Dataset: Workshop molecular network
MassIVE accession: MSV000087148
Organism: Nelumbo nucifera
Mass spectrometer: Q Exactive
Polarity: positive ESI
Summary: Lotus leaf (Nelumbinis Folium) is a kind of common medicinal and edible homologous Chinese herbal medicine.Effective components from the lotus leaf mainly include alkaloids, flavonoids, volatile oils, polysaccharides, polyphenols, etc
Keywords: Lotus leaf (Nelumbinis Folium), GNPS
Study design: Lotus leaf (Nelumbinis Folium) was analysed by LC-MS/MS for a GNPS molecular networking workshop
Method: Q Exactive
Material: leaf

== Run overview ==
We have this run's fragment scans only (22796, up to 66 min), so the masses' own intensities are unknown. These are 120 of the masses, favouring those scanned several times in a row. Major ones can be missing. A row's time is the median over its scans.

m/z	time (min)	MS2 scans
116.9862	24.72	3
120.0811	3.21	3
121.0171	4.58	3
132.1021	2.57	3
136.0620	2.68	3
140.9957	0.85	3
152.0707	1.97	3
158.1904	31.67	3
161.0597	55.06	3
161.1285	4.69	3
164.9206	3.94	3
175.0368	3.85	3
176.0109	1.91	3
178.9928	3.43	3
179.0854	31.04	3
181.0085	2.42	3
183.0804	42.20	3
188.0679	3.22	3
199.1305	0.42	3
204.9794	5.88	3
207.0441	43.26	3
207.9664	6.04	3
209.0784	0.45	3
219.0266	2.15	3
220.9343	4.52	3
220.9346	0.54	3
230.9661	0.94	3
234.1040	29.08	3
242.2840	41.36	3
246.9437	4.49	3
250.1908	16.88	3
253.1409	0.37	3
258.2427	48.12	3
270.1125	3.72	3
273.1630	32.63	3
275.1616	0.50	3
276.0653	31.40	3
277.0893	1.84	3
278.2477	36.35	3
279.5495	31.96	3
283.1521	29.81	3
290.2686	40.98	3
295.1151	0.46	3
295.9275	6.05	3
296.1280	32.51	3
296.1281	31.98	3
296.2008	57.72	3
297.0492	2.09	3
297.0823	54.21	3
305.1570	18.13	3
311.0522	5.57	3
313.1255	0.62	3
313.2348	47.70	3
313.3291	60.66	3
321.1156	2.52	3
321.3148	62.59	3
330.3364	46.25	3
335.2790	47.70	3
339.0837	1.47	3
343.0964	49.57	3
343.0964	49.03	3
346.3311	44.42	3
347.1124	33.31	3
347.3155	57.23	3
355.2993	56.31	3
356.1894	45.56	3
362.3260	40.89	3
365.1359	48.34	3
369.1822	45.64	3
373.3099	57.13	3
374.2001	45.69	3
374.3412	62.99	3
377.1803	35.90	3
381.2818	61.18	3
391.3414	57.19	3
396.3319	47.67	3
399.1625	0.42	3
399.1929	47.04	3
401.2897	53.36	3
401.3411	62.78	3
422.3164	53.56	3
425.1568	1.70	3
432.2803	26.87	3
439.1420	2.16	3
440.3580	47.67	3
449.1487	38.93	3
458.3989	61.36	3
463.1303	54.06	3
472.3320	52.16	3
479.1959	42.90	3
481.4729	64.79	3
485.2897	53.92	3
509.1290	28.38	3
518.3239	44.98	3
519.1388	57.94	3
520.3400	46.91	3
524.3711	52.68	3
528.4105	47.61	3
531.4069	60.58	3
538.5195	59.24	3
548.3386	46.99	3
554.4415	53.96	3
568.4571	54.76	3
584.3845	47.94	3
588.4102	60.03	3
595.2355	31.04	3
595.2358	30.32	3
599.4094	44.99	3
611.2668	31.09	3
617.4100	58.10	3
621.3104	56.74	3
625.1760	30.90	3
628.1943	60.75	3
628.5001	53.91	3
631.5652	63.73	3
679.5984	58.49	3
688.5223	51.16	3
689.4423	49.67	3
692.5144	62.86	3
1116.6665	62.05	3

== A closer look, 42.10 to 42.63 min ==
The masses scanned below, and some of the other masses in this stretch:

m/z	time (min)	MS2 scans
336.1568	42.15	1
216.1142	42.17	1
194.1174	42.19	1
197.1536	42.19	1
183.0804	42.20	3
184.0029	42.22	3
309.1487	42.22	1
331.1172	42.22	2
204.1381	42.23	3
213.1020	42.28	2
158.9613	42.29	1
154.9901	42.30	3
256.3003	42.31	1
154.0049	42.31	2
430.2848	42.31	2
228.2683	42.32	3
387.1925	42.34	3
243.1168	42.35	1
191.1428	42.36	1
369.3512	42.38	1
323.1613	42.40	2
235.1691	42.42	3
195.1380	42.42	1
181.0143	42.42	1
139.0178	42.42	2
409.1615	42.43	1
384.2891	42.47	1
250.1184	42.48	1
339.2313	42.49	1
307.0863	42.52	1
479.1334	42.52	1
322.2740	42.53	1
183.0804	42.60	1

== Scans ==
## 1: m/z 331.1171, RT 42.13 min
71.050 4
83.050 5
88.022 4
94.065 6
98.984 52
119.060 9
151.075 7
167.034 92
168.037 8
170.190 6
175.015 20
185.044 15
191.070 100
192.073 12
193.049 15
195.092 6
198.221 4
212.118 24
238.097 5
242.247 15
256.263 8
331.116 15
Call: [M+H]+ of C18H18O6; a weak lead is COc1cc(O)c2c(c1)OC(c1ccc(OC)c(OC)c1)CC2=O or something close to it.
Annotated peaks:
83.050 C5H7O+
151.075 C9H11O2+ (loss of C9H8O4)
167.034 C8H7O4+ (loss of C10H12O2)
185.044 C8H9O5+ (loss of C10H10O)
191.070 C11H11O3+ (loss of C7H8O3)
193.049 C10H9O4+ (loss of C8H10O2)
331.116 C18H19O6+ precursor
Possible structures for C18H18O6 [M+H]+ (probability):
COc1cc(O)c2c(c1)OC(c1ccc(OC)c(OC)c1)CC2=O: 10%
something else: 90%

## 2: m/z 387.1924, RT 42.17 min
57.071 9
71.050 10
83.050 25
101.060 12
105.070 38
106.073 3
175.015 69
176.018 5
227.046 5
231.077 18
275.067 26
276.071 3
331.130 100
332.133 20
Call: Best ion formula, uncertain: C21H27N2O5+. This scan alone may not settle the call.
Annotated peaks:
57.071 C4H9+
71.050 C4H7O+
83.050 C5H7O+
101.060 C5H9O2+
105.070 C8H9+
227.046 C12H7N2O3+ (loss of C9H20O2)
231.077 C12H11N2O3+ (loss of C9H16O2)
275.067 C13H11N2O5+ (loss of C8H16)
331.130 C17H19N2O5+ (loss of C4H8)

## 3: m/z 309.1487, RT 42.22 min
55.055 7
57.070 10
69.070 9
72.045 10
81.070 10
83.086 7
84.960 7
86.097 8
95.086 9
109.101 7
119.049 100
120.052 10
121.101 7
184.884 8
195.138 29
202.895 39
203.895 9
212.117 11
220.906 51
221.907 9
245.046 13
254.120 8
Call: Best ion formula, uncertain: C20H21O3+.

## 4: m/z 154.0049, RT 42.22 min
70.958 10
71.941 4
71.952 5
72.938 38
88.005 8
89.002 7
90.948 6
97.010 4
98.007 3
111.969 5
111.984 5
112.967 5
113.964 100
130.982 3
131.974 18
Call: Reads as inorganic or metal-containing ion.

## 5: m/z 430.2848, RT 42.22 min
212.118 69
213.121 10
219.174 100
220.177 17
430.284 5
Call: Best ion formula, uncertain: C28H36N3O+.
Annotated peaks:
212.118 C13H14N3+
219.174 C15H23O+
430.284 C28H36N3O+ precursor
Possible structures for C28H35N3O [M+H]+ (probability):
CC(C)(C)c1cc(CNC(=Nc2ccccc2)Nc2ccccc2)cc(C(C)(C)C)c1O (in silico): 13%
something else: 87%

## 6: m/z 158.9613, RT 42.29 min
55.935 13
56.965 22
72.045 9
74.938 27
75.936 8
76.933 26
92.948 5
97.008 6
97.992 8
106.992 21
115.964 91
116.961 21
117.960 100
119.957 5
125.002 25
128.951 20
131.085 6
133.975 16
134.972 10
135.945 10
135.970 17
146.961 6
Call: Reads as salt cluster ion.

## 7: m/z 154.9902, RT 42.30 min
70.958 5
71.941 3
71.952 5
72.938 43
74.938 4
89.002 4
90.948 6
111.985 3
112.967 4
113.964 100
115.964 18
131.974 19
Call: Reads as inorganic or metal-containing ion.

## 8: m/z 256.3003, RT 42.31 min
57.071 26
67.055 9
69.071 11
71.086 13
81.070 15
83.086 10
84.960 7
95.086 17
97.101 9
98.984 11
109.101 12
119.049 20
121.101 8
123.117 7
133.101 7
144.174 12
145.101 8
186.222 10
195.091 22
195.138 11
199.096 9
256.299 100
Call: Best ion formula, uncertain: C17H38N+.

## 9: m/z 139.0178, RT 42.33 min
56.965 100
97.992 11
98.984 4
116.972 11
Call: Probably not a sample metabolite as such: calcium adduct ion, CaC4H7N2O+.

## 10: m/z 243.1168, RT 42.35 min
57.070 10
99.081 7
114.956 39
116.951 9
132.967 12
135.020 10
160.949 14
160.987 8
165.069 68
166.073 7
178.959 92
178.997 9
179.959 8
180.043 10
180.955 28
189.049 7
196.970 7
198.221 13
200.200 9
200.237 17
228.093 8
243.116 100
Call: Best ion formula, uncertain: C19H15+. The call may need more than this one scan.

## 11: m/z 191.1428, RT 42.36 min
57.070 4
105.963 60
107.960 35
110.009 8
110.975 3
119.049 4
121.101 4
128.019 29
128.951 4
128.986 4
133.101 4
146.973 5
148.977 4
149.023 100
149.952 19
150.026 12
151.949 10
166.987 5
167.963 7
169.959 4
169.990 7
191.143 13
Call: Best ion formula, uncertain: C13H19O+. Much of the strong signal is not assigned to this ion.

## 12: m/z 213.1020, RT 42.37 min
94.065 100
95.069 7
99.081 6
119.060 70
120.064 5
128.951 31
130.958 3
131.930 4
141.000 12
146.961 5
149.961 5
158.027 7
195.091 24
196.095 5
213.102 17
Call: [M+H]+ of C13H12N2O, probably 1,3-Diphenylurea, O=C(Nc1ccccc1)Nc1ccccc1. Likely class: Benzene and substituted derivatives.
Annotated peaks:
94.065 C6H8N+ (piece *Nc1ccccc1)
119.060 C7H7N2+ (loss of C6H6O)
195.091 C13H11N2+ (loss of H2O)
213.102 C13H13N2O+ precursor
Possible structures for C13H12N2O [M+H]+ (probability):
1,3-Diphenylurea, O=C(Nc1ccccc1)Nc1ccccc1: 73%
something else: 27%

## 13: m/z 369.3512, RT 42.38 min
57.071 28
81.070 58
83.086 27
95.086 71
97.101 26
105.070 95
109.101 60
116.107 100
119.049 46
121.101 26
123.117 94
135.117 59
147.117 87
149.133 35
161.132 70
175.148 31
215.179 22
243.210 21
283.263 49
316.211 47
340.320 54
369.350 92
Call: The ion is C27H45+. Likely class: Steroids and steroid derivatives.
Annotated peaks:
57.071 C4H9+
81.070 C6H9+
83.086 C6H11+
95.086 C7H11+
97.101 C7H13+
105.070 C8H9+
109.101 C8H13+
121.101 C9H13+
123.117 C9H15+
135.117 C10H15+
147.117 C11H15+
149.133 C11H17+
161.132 C12H17+
175.148 C13H19+ (loss of C14H26)
215.179 C16H23+ (loss of C11H22)
369.350 C27H45+ precursor
Possible structures (probability):
Cholesterol, CC(C)CCCC(C)C1CCC2C3CC=C4CC(O)CCC4(C)C3CCC12C as [M+H-H2O]+: 5%
CC(C)CCCC(C)C1CCC2C3CCC4CC(O)CC(O)C4(C)C3CCC12C as [M+H-2H2O]+: 4%
5-beta-cholestan-3-beta,6-beta-diol, CC(C)CCCC(C)C1CCC2C3CC(O)C4CC(O)CCC4(C)C3CCC12C as [M+H-2H2O]+: 4%
something else: 87%

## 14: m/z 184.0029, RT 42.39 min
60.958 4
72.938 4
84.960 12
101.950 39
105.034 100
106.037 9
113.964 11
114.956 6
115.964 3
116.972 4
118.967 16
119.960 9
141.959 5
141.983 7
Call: Reads as inorganic or metal-containing ion.

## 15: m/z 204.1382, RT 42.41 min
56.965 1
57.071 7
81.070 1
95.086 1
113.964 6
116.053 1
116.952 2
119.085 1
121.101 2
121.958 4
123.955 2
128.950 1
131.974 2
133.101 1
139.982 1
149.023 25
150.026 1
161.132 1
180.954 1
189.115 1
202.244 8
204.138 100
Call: Best ion formula, uncertain: C13H18NO+.

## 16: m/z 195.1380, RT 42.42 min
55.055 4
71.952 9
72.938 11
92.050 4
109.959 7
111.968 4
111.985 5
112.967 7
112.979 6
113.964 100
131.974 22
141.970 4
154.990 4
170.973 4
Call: Likely formula C12H18O2 ([M+H]+, ion C12H19O2+). Much of the strong signal is not assigned to this ion.

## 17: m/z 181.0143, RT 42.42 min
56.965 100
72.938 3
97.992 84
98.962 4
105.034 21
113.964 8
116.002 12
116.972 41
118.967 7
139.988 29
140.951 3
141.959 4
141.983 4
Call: Reads as inorganic or metal-containing ion.

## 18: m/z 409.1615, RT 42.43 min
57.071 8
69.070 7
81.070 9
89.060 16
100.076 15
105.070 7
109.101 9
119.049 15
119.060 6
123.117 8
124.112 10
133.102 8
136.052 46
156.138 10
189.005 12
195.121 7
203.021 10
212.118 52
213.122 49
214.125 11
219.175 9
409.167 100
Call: Small ions: 156.138 C9H18NO+, 133.102 C10H13+, 124.112 C8H14N+, 123.117 C9H15+, 119.060 C7H7N2+, 109.101 C8H13+, 105.070 C8H9+, 100.076 C5H10NO+, 81.070 C6H9+, 69.070 C5H9+.

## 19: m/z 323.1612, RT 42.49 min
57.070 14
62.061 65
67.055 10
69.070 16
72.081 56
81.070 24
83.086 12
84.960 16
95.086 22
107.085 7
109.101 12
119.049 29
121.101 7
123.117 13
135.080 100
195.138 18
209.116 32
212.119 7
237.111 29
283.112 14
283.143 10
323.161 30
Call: Small ions: 135.080 C9H11O+, 123.117 C9H15+, 121.101 C9H13+, 109.101 C8H13+, 107.085 C8H11+, 95.086 C7H11+, 83.086 C6H11+, 81.070 C6H9+, 72.081 C4H10N+, 69.070 C5H9+, 67.055 C5H7+, 57.070 C4H9+.

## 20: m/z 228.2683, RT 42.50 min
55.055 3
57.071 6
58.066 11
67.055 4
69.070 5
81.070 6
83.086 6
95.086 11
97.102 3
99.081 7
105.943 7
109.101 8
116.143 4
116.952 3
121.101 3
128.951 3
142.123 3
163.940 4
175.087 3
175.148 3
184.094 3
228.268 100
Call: Best ion formula, uncertain: C15H34N+.

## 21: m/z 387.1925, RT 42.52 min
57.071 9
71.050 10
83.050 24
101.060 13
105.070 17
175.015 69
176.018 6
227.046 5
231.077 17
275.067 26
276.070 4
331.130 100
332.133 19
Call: Best ion formula, uncertain: C21H27N2O5+.
Annotated peaks:
57.071 C4H9+
71.050 C4H7O+
83.050 C5H7O+
101.060 C5H9O2+
105.070 C8H9+
227.046 C12H7N2O3+ (loss of C9H20O2)
231.077 C12H11N2O3+ (loss of C9H16O2)
275.067 C13H11N2O5+ (loss of C8H16)
331.130 C17H19N2O5+ (loss of C4H8)

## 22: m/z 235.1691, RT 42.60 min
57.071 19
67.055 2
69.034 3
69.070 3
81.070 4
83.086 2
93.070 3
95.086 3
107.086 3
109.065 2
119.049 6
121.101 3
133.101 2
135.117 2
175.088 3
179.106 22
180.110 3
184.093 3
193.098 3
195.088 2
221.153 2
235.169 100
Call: Likely formula C15H22O2 ([M+H]+, ion C15H23O2+).
Annotated peaks:
57.071 C4H9+ (loss of C11H14O2)
67.055 C5H7+ (loss of C10H16O2)
69.034 C4H5O+ (loss of C11H18O)
69.070 C5H9+ (loss of C10H14O2)
81.070 C6H9+ (loss of C9H14O2)
83.086 C6H11+ (loss of C9H12O2)
93.070 C7H9+ (loss of C8H14O2)
95.086 C7H11+ (loss of C8H12O2)
107.086 C8H11+ (loss of C7H12O2)
109.065 C7H9O+ (loss of C8H14O)
119.049 C8H7O+ (loss of C7H16O)
121.101 C9H13+ (loss of C6H10O2)
133.101 C10H13+ (loss of C5H10O2)
135.117 C10H15+ (loss of C5H8O2)
179.106 C11H15O2+ (loss of C4H8)
235.169 C15H23O2+ precursor
Possible structures for C15H22O2 [M+H]+ (probability):
3,5-Ditert-butyl-4-hydroxybenzaldehyde, CC(C)(C)c1cc(C=O)cc(C(C)(C)C)c1O: 44%
3,5-Di-tert-butylsalicylaldehyde, CC(C)(C)c1cc(C=O)c(O)c(C(C)(C)C)c1: 8%
something else: 48%

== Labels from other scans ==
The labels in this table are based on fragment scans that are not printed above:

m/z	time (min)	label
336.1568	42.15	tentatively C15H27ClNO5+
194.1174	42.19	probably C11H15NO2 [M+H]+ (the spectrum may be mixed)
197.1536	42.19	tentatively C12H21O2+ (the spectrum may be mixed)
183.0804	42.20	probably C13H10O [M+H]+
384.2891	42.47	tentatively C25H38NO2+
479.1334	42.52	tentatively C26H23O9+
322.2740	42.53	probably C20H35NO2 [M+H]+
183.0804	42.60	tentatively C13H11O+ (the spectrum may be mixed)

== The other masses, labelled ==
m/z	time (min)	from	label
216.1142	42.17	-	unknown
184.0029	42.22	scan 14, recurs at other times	probably an inorganic or metal-containing ion (perhaps background, or a peak's tail)
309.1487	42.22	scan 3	tentatively C20H21O3+
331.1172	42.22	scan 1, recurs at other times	tentatively COc1cc(O)c2c(c1)OC(c1ccc(OC)c(OC)c1)CC2=O or an isomer, C18H18O6 [M+H]+ (perhaps background, or a peak's tail)
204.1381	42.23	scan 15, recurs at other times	tentatively C13H18NO+ (perhaps background, or a peak's tail)
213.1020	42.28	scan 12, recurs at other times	likely 1,3-Diphenylurea, C13H12N2O [M+H]+, usually a lab contaminant (perhaps background, or a peak's tail)
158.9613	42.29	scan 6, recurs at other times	probably a salt cluster ion (perhaps background, or a peak's tail)
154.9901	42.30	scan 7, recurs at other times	probably an inorganic or metal-containing ion (perhaps background, or a peak's tail)
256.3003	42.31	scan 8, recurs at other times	tentatively C17H38N+ (perhaps background, or a peak's tail)
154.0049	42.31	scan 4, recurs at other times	probably an inorganic or metal-containing ion (perhaps background, or a peak's tail)
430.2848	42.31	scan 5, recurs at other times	tentatively C28H36N3O+ (perhaps background, or a peak's tail)
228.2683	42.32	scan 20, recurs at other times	tentatively C15H34N+ (perhaps background, or a peak's tail)
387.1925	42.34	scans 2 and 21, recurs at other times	tentatively C21H27N2O5+ (perhaps background, or a peak's tail)
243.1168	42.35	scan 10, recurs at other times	tentatively C19H15+ (perhaps background, or a peak's tail)
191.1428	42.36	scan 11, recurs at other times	tentatively C13H19O+ (the spectrum may be mixed) (perhaps background, or a peak's tail)
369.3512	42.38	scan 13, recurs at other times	C27H45+ (perhaps background, or a peak's tail)
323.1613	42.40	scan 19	unknown
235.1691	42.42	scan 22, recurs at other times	probably C15H22O2 [M+H]+ (perhaps background, or a peak's tail)
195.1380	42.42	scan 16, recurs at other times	probably C12H18O2 [M+H]+ (the spectrum may be mixed) (perhaps background, or a peak's tail)
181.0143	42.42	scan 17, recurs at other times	probably an inorganic or metal-containing ion (perhaps background, or a peak's tail)
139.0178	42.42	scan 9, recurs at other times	probably a calcium adduct ion (perhaps background, or a peak's tail)
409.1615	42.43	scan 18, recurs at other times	unknown (perhaps background, or a peak's tail)
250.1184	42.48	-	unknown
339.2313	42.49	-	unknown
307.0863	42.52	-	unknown